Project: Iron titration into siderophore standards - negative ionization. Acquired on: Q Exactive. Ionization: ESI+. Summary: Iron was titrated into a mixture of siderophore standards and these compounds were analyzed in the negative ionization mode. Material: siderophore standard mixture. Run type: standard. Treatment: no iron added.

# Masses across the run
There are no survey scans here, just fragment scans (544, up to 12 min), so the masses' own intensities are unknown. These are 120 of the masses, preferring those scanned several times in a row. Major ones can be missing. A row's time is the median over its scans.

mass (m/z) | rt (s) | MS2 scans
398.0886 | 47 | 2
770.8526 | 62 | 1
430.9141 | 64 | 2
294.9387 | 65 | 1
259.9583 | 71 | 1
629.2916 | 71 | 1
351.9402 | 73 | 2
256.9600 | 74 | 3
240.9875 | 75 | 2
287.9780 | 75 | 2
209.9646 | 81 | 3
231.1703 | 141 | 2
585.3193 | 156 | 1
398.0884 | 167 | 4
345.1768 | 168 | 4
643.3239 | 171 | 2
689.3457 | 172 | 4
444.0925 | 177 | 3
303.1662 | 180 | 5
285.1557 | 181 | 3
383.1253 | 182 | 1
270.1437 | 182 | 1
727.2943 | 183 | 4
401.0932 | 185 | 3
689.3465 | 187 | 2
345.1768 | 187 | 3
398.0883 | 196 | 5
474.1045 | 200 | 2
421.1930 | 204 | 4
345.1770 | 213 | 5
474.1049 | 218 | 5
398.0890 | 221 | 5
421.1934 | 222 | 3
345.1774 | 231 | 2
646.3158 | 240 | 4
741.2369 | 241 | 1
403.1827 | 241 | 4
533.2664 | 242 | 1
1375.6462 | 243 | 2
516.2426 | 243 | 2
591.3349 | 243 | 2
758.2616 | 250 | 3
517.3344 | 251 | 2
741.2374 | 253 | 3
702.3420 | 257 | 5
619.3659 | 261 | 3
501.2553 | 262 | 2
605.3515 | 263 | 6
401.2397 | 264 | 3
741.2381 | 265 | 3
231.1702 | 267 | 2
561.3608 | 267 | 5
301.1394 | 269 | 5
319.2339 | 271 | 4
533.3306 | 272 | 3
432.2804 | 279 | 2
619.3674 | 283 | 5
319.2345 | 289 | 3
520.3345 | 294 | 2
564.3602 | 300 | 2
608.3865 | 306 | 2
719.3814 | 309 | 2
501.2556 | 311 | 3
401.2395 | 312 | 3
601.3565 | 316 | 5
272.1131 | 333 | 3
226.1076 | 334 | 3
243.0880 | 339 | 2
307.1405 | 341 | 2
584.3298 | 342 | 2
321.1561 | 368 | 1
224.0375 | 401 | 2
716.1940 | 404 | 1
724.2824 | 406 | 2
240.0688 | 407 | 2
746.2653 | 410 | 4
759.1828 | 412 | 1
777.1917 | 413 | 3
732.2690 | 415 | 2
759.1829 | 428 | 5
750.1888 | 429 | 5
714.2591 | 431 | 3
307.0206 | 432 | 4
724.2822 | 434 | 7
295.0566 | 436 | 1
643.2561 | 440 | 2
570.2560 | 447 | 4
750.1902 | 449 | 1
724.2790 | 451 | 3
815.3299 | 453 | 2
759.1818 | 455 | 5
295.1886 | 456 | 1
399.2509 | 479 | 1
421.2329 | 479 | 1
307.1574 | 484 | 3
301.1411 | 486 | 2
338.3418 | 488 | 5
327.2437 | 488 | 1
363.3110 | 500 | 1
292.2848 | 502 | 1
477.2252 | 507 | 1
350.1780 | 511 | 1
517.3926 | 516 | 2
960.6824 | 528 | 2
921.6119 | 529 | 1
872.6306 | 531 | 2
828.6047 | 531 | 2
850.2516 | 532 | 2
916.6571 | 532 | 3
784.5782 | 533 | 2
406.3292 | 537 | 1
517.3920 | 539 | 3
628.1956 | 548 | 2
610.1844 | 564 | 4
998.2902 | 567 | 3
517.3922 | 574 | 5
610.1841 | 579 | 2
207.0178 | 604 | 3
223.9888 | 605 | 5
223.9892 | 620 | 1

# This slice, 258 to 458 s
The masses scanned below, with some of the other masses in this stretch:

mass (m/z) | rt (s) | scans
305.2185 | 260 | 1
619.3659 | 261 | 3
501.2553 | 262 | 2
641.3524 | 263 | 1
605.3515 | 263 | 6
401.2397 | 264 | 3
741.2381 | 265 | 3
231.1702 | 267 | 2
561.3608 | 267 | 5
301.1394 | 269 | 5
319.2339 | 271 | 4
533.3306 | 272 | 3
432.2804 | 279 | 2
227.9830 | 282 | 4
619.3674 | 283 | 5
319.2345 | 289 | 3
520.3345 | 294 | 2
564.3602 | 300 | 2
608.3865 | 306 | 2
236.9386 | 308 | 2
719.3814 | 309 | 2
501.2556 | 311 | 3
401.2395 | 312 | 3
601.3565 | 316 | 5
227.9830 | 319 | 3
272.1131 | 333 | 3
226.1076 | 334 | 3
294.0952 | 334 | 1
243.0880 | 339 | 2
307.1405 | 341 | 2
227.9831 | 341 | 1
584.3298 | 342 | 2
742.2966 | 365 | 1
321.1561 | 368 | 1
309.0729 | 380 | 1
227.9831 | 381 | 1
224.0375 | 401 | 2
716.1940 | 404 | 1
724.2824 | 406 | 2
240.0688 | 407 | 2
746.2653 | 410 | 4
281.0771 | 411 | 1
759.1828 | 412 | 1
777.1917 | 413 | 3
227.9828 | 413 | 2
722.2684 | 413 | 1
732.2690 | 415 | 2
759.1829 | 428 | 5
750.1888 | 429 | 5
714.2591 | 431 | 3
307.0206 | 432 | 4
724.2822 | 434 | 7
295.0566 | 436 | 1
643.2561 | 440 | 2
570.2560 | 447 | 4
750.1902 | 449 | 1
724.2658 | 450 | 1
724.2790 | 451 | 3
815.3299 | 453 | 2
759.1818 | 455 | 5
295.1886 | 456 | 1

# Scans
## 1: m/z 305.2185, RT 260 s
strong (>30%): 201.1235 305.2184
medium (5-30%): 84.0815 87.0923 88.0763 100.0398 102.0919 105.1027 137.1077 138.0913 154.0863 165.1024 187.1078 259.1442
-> Likely formula C13H28N4O4 ([M+H]+, ion C13H29N4O4+). Estimated probability 0.80.
Peak assignments: 84.0815 C5H10N+ | 87.0923 C4H11N2+ | 88.0763 C4H10NO+ | 100.0398 C4H6NO2+ | 102.0919 C5H12NO+ | 105.1027 C4H13N2O+ | 137.1077 C8H13N2+ | 138.0913 C8H12NO+ | 154.0863 C8H12NO2+ | 165.1024 C9H13N2O+ | 187.1078 C8H15N2O3+ (loss of C5H14N2O) | 201.1235 C9H17N2O3+ (loss of C4H12N2O) | 305.2184 C13H29N4O4+ (precursor)
Possible structures for C13H28N4O4 [M+H]+ (probability): NCCCCN(O)C(=O)CCC(=O)NCCCCCNO (in silico) (0.15) | NCCCCCN(O)C(=O)CCC(=O)NCCCCNO (in silico) (0.05) | other (0.80)

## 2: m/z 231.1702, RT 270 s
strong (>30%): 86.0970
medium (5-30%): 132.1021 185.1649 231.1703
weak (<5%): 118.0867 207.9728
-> Tentatively H-Ile-Val-OH, CCC(C)C(N)C(=O)NC(C(=O)O)C(C)C or a related isomer (C11H22N2O3, [M+H]+). Estimated probability 0.56.
Peak assignments: 86.0970 C5H12N+ (loss of C6H11NO3) | 132.1021 C6H14NO2+ (loss of C5H9NO) | 185.1649 C10H21N2O+ (loss of CH2O2) | 231.1703 C11H23N2O3+ (precursor)
Possible structures for C11H22N2O3 [M+H]+ (probability): H-Ile-Val-OH, CCC(C)C(N)C(=O)NC(C(=O)O)C(C)C (0.42) | Leucylvaline, CC(C)CC(N)C(=O)NC(C(=O)O)C(C)C (0.06) | other (0.52)

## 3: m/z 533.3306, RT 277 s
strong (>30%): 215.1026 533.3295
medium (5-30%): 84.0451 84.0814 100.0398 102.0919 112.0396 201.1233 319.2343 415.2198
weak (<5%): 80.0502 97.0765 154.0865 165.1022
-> Likely formula C23H44N6O8 ([M+H]+, ion C23H45N6O8+). Estimated probability 0.98.
Peak assignments: 84.0451 C4H6NO+ | 84.0814 C5H10N+ | 97.0765 C5H9N2+ | 100.0398 C4H6NO2+ | 102.0919 C5H12NO+ | 112.0396 C5H6NO2+ | 154.0865 C8H12NO2+ | 201.1233 C9H17N2O3+ | 215.1026 C9H15N2O4+ | 319.2343 C14H31N4O4+ | 415.2198 C18H31N4O7+ (loss of C5H14N2O) | 533.3295 C23H45N6O8+ (precursor)

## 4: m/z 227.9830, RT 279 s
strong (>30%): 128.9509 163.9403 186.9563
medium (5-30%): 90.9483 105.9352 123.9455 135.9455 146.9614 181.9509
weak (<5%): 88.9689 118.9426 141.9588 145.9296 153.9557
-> Reads as inorganic or metal-containing ion. Estimated probability 0.80.

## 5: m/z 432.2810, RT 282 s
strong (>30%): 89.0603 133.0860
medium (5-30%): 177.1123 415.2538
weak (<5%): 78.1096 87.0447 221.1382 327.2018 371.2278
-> Likely Nonaethylene glycol, OCCOCCOCCOCCOCCOCCOCCOCCOCCO (C18H38O10, [M+NH4]+). Estimated probability 0.77. Class: Organooxygen compounds.
Peak assignments: 87.0447 C4H7O2+ | 89.0603 C4H9O2+ | 133.0860 C6H13O3+ | 177.1123 C8H17O4+ | 415.2538 C18H39O10+ (loss of NH3)
Possible structures for C18H38O10 [M+NH4]+ (probability): Nonaethylene glycol, OCCOCCOCCOCCOCCOCCOCCOCCOCCO (0.77) | other (0.23)

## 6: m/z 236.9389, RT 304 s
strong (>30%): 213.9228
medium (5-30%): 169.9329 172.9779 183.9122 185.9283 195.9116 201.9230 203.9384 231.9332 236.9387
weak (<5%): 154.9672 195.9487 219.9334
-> Reads as inorganic or metal-containing ion. Estimated probability 0.80.

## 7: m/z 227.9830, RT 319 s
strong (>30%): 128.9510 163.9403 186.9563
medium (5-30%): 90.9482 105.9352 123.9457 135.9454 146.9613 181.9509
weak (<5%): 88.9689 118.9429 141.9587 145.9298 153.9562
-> Reads as inorganic or metal-containing ion. Estimated probability 0.80.

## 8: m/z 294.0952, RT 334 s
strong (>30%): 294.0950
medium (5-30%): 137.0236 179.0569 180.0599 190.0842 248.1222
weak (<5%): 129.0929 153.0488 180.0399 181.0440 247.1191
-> Tentative composition C12H17NNaO6+. Another ion of the same compound would help confirm this.

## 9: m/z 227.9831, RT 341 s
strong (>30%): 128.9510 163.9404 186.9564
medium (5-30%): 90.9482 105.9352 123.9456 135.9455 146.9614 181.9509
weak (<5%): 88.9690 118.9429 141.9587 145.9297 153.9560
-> Reads as inorganic or metal-containing ion. Estimated probability 0.80.

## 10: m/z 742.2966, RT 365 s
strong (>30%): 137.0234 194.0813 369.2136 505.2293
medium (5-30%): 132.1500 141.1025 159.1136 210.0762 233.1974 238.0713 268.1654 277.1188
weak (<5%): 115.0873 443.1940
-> Tentatively CC(O)C(NC(=O)c1cccc(O)c1O)C(=O)NCCCN(CCCNC(=O)c1cccc(O)c1O)C(=O)C(NC(=O)c1cccc(O)c1O)C(C)O (C35H43N5O13, [M+H]+). Estimated probability 0.54.
Peak assignments: 132.1500 C6H18N3+ | 137.0234 C7H5O3+ | 141.1025 C7H13N2O+ | 159.1136 C7H15N2O2+ | 194.0813 C10H12NO3+ | 210.0762 C10H12NO4+ | 233.1974 C10H25N4O2+ | 238.0713 C11H12NO5+ | 268.1654 C13H22N3O3+ | 277.1188 C14H17N2O4+
Possible structures for C35H43N5O13 [M+H]+ (probability): CC(O)C(NC(=O)c1cccc(O)c1O)C(=O)NCCCN(CCCNC(=O)c1cccc(O)c1O)C(=O)C(NC(=O)c1cccc(O)c1O)C(C)O (0.54) | other (0.46)

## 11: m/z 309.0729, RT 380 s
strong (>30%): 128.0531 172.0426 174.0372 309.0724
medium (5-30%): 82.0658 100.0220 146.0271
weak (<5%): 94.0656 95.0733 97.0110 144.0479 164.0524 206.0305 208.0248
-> Tentatively CN1C(C(=O)O)CSC1C1CSC(c2ccccc2)=N1 (C14H16N2O2S2, [M+H]+). Estimated probability 0.60. Class: Carboxylic acids and derivatives.
Peak assignments: 82.0658 C5H8N+ | 94.0656 C6H8N+ | 100.0220 C4H6NS+ | 128.0531 C6H10NS+ (loss of C8H7NO2S) | 146.0271 C5H8NO2S+ (loss of C9H9NS) | 172.0426 C7H10NO2S+ (loss of C7H7NS) | 174.0372 C10H8NS+ (loss of C4H9NO2S) | 206.0305 C7H12NO2S2+ (loss of C7H5N) | 309.0724 C14H17N2O2S2+ (precursor)
Possible structures for C14H16N2O2S2 [M+H]+ (probability): CN1C(C(=O)O)CSC1C1CSC(c2ccccc2)=N1 (0.60) | other (0.40)

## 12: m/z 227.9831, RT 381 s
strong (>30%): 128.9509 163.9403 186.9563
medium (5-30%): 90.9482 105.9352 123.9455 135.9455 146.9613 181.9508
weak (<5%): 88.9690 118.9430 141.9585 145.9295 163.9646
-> Reads as inorganic or metal-containing ion. Estimated probability 0.80.

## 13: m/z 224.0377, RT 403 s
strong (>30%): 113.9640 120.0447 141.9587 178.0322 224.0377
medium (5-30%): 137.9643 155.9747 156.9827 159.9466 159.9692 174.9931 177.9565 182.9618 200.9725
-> Tentatively Dihydroaeruginoic acid, O=C(O)C1CSC(c2ccccc2O)=N1 (C10H9NO3S, [M+H]+). Estimated probability 0.62.
Peak assignments: 113.9640 C3NO2S+ (loss of C7H10O) | 120.0447 C7H6NO+ (loss of C3H4O2S) | 141.9587 C4NO3S+ (loss of C6H10) | 156.9827 C5H3NO3S+• | 178.0322 C9H8NOS+ (loss of CH2O2) | 224.0377 C10H10NO3S+ (precursor)
Possible structures for C10H9NO3S [M+H]+ (probability): Dihydroaeruginoic acid, O=C(O)C1CSC(c2ccccc2O)=N1 (0.62) | other (0.38)

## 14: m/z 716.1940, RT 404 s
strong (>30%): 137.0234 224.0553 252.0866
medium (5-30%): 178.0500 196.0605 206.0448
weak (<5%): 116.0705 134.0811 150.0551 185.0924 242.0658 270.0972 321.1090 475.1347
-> Formula candidates: C32H34N3O16+, score 0.08.

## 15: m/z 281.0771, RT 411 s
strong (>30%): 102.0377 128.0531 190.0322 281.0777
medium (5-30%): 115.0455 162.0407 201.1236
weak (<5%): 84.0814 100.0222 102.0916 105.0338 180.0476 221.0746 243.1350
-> Tentatively CN1CCSC1C1CSC(c2ccccc2O)=N1 (C13H16N2OS2, [M+H]+). Estimated probability 0.67.
Peak assignments: 102.0377 C4H8NS+ (loss of C9H9NOS) | 102.0916 C5H12NO+ (loss of C8H5NS2) | 128.0531 C6H10NS+ (loss of C7H7NOS) | 162.0407 C6H12NS2+ (loss of C7H5NO) | 180.0476 C9H10NOS+ (loss of C4H7NS) | 190.0322 C10H8NOS+ (loss of C3H9NS) | 281.0777 C13H17N2OS2+ (precursor)
Possible structures for C13H16N2OS2 [M+H]+ (probability): CN1CCSC1C1CSC(c2ccccc2O)=N1 (0.67) | other (0.33)

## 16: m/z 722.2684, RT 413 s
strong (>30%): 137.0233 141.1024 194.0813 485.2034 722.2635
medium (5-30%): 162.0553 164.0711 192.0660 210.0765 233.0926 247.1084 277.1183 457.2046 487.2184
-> Fragments with one fitting formula: 141.1024 C7H13N2O+.

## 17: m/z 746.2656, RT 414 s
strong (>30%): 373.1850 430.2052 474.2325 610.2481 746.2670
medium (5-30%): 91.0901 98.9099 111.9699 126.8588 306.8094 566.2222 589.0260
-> Formula candidates: C36H44NO16+, score 0.70. If C36H44NO16+: assigned ions: 566.2222 C27H36NO12+, 474.2325 C22H36NO10+, 373.1850 C18H29O8+.

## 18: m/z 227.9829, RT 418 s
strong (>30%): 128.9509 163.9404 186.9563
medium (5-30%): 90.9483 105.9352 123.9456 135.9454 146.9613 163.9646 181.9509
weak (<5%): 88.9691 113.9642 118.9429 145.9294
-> Reads as inorganic or metal-containing ion. Estimated probability 0.80.

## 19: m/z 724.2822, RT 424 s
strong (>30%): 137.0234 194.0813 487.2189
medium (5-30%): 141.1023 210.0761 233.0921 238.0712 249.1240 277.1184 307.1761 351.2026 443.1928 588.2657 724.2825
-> Tentative composition C35H42N5O12+. Estimated probability 0.59.
Peak assignments: 137.0234 C7H5O3+ | 141.1023 C7H13N2O+ | 194.0813 C10H12NO3+ | 210.0761 C10H12NO4+ | 233.0921 C12H13N2O3+ | 238.0712 C11H12NO5+ | 249.1240 C13H17N2O3+ | 277.1184 C14H17N2O4+ | 588.2657 C28H38N5O9+ (loss of C7H4O3) | 724.2825 C35H42N5O12+ (precursor)

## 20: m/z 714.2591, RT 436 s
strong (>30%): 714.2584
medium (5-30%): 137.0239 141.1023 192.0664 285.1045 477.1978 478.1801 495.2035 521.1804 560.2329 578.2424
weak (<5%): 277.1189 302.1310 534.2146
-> Fragments with one fitting formula: 141.1023 C7H13N2O+.

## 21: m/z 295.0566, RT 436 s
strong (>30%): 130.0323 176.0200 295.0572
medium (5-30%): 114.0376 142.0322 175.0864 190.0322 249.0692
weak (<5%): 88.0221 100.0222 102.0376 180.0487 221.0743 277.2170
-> Likely formula C13H14N2O2S2 ([M+H]+, ion C13H15N2O2S2+). Estimated probability 0.89.
Peak assignments: 88.0221 C3H6NS+ | 114.0376 C5H8NS+ (loss of C8H7NO2S) | 130.0323 C5H8NOS+ (loss of C8H7NOS) | 142.0322 C6H8NOS+ (loss of C7H7NOS) | 175.0864 C10H11N2O+ (loss of C3H4OS2) | 176.0200 C6H10NOS2+ (loss of C7H5NO) | 190.0322 C10H8NOS+ (loss of C3H7NOS) | 221.0743 C11H13N2OS+ (loss of C2H2OS) | 249.0692 C12H13N2O2S+ (loss of CH2S) | 295.0572 C13H15N2O2S2+ (precursor)
Possible structures for C13H14N2O2S2 [M+H]+ (probability): CN1C(=O)CSC1C1CSC(c2ccccc2O)=N1 (in silico) (0.19) | other (0.81)

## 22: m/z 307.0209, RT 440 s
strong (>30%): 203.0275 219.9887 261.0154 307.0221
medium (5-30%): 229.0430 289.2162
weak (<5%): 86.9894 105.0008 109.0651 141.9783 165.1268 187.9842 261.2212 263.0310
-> Tentatively O=C(O)C1CSC(c2csc(-c3ccccc3O)n2)=N1 (C13H10N2O3S2, [M+H]+). Estimated probability 0.56. Class: Carboxylic acids and derivatives.
Peak assignments: 86.9894 C3H3OS+ | 141.9783 C5H4NS2+ (loss of C8H7NO3) | 203.0275 C10H7N2OS+ (loss of C3H4O2S) | 219.9887 C10H6NOS2+ (loss of C3H5NO2) | 229.0430 C12H9N2OS+ (loss of CH2O2S) | 261.0154 C12H9N2OS2+ (loss of CH2O2) | 263.0310 C12H11N2OS2+ (loss of CO2) | 307.0221 C13H11N2O3S2+ (precursor)
Possible structures for C13H10N2O3S2 [M+H]+ (probability): O=C(O)C1CSC(c2csc(-c3ccccc3O)n2)=N1 (0.56) | C=COc1ccc2nc(C3=NC(C(=O)O)CS3)sc2c1 (0.05) | O=C(O)C1CSC(C=Cc2nc3ccc(O)cc3s2)=N1 (0.04) | other (0.35)

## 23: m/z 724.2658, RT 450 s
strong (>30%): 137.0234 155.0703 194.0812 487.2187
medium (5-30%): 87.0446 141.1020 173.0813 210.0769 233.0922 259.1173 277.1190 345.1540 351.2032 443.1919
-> Fragments with one fitting formula: 173.0813 C8H13O4+, 155.0703 C8H11O3+, 141.1020 C7H13N2O+, 87.0446 C4H7O2+.

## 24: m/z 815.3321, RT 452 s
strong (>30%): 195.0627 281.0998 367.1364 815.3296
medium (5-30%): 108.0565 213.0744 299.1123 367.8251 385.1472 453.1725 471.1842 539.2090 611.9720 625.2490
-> Likely CC(O)CC(=O)OC(C)CC(=O)OC(C)CC(=O)OC(C)CC(=O)OC(C)CC(=O)OC(C)CC(=O)OC(C)CC(=O)OC(C)CC(=O)OC(C)CC(=O)O (C36H56O19, [M+Na]+). Estimated probability 0.78. Class: Carboxylic acids and derivatives.
Peak assignments: 195.0627 C8H12NaO4+ | 213.0744 C8H14NaO5+ | 281.0998 C12H18NaO6+ | 299.1123 C14H19O7+ | 367.1364 C16H24NaO8+ | 385.1472 C16H26NaO9+ | 453.1725 C20H30NaO10+ | 471.1842 C20H32NaO11+ | 539.2090 C24H36NaO12+ | 815.3296 C36H56NaO19+ (precursor)
Possible structures for C36H56O19 [M+Na]+ (probability): CC(O)CC(=O)OC(C)CC(=O)OC(C)CC(=O)OC(C)CC(=O)OC(C)CC(=O)OC(C)CC(=O)OC(C)CC(=O)OC(C)CC(=O)OC(C)CC(=O)O (0.78) | other (0.22)

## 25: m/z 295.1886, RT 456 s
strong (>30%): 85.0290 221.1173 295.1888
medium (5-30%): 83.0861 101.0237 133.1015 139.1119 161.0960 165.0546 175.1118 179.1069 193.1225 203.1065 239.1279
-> Fragments with one fitting formula: 139.1119 C9H15O+, 101.0237 C4H5O3+, 85.0290 C4H5O2+, 83.0861 C6H11+.

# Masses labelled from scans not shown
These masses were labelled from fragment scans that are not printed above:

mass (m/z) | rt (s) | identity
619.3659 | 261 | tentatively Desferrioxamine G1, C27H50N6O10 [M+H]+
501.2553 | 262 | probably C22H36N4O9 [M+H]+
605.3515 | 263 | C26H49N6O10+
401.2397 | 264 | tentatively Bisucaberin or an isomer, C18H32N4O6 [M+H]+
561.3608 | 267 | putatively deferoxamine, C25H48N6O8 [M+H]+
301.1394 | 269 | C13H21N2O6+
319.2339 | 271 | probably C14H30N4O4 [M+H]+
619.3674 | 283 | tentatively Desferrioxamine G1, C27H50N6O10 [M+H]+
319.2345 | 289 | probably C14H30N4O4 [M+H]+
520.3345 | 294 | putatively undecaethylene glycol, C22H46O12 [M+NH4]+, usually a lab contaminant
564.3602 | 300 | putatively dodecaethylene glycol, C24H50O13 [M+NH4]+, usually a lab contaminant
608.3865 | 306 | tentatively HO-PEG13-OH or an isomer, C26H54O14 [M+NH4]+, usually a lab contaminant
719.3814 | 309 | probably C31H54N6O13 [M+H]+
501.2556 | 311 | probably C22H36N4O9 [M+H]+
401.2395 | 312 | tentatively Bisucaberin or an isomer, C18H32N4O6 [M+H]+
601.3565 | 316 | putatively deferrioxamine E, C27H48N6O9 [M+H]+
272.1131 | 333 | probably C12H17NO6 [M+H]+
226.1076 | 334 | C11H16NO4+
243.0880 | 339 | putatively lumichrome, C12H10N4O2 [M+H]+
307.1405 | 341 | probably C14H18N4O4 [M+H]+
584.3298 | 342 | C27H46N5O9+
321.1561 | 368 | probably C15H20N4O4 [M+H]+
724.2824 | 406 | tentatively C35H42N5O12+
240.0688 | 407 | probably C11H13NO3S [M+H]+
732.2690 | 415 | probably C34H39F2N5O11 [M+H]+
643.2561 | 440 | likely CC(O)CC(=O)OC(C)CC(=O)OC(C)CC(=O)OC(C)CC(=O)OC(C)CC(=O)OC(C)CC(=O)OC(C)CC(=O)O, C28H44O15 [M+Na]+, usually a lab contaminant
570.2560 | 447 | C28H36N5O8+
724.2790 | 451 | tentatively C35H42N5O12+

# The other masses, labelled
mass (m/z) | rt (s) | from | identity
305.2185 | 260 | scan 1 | probably C13H28N4O4 [M+H]+
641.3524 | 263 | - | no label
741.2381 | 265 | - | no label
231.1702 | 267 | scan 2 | tentatively H-Ile-Val-OH or an isomer, C11H22N2O3 [M+H]+
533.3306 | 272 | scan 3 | probably C23H44N6O8 [M+H]+
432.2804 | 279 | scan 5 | likely Nonaethylene glycol, C18H38O10 [M+NH4]+, usually a lab contaminant
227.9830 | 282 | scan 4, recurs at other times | probably an inorganic or metal-containing ion (perhaps background, or a peak's tail)
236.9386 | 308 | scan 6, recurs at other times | probably an inorganic or metal-containing ion (perhaps background, or a peak's tail)
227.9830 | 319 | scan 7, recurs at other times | probably an inorganic or metal-containing ion (perhaps background, or a peak's tail)
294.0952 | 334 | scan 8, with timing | probably [M+Na]+ of the molecule that gives 272.1131 (C12H17NO6)
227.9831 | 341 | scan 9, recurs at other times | probably an inorganic or metal-containing ion (perhaps background, or a peak's tail)
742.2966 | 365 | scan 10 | tentatively CC(O)C(NC(=O)c1cccc(O)c1O)C(=O)NCCCN(CCCNC(=O)c1cccc(O)c1O)C(=O)C(NC(=O)c1cccc(O)c1O)C(C)O, C35H43N5O13 [M+H]+
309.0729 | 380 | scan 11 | tentatively CN1C(C(=O)O)CSC1C1CSC(c2ccccc2)=N1, C14H16N2O2S2 [M+H]+
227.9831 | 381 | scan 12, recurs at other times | probably an inorganic or metal-containing ion (perhaps background, or a peak's tail)
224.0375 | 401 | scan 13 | tentatively Dihydroaeruginoic acid, C10H9NO3S [M+H]+
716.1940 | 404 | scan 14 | no label
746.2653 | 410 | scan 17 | no label
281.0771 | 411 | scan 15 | tentatively CN1CCSC1C1CSC(c2ccccc2O)=N1, C13H16N2OS2 [M+H]+
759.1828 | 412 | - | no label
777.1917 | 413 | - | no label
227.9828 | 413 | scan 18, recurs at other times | probably an inorganic or metal-containing ion (perhaps background, or a peak's tail)
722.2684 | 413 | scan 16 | no label
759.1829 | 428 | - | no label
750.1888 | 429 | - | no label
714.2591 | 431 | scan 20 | no label
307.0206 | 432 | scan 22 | tentatively O=C(O)C1CSC(c2csc(-c3ccccc3O)n2)=N1, C13H10N2O3S2 [M+H]+
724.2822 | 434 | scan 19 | tentatively C35H42N5O12+
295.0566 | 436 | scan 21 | probably C13H14N2O2S2 [M+H]+
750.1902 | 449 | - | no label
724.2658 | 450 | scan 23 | no label
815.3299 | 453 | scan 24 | likely CC(O)CC(=O)OC(C)CC(=O)OC(C)CC(=O)OC(C)CC(=O)OC(C)CC(=O)OC(C)CC(=O)OC(C)CC(=O)OC(C)CC(=O)OC(C)CC(=O)O, C36H56O19 [M+Na]+, usually a lab contaminant
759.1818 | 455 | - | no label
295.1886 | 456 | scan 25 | no label

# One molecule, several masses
- At 333 s, 2 masses probably come from one molecule, C12H17NO6: 272.1131 [M+H]+ and 294.0952 [M+Na]+.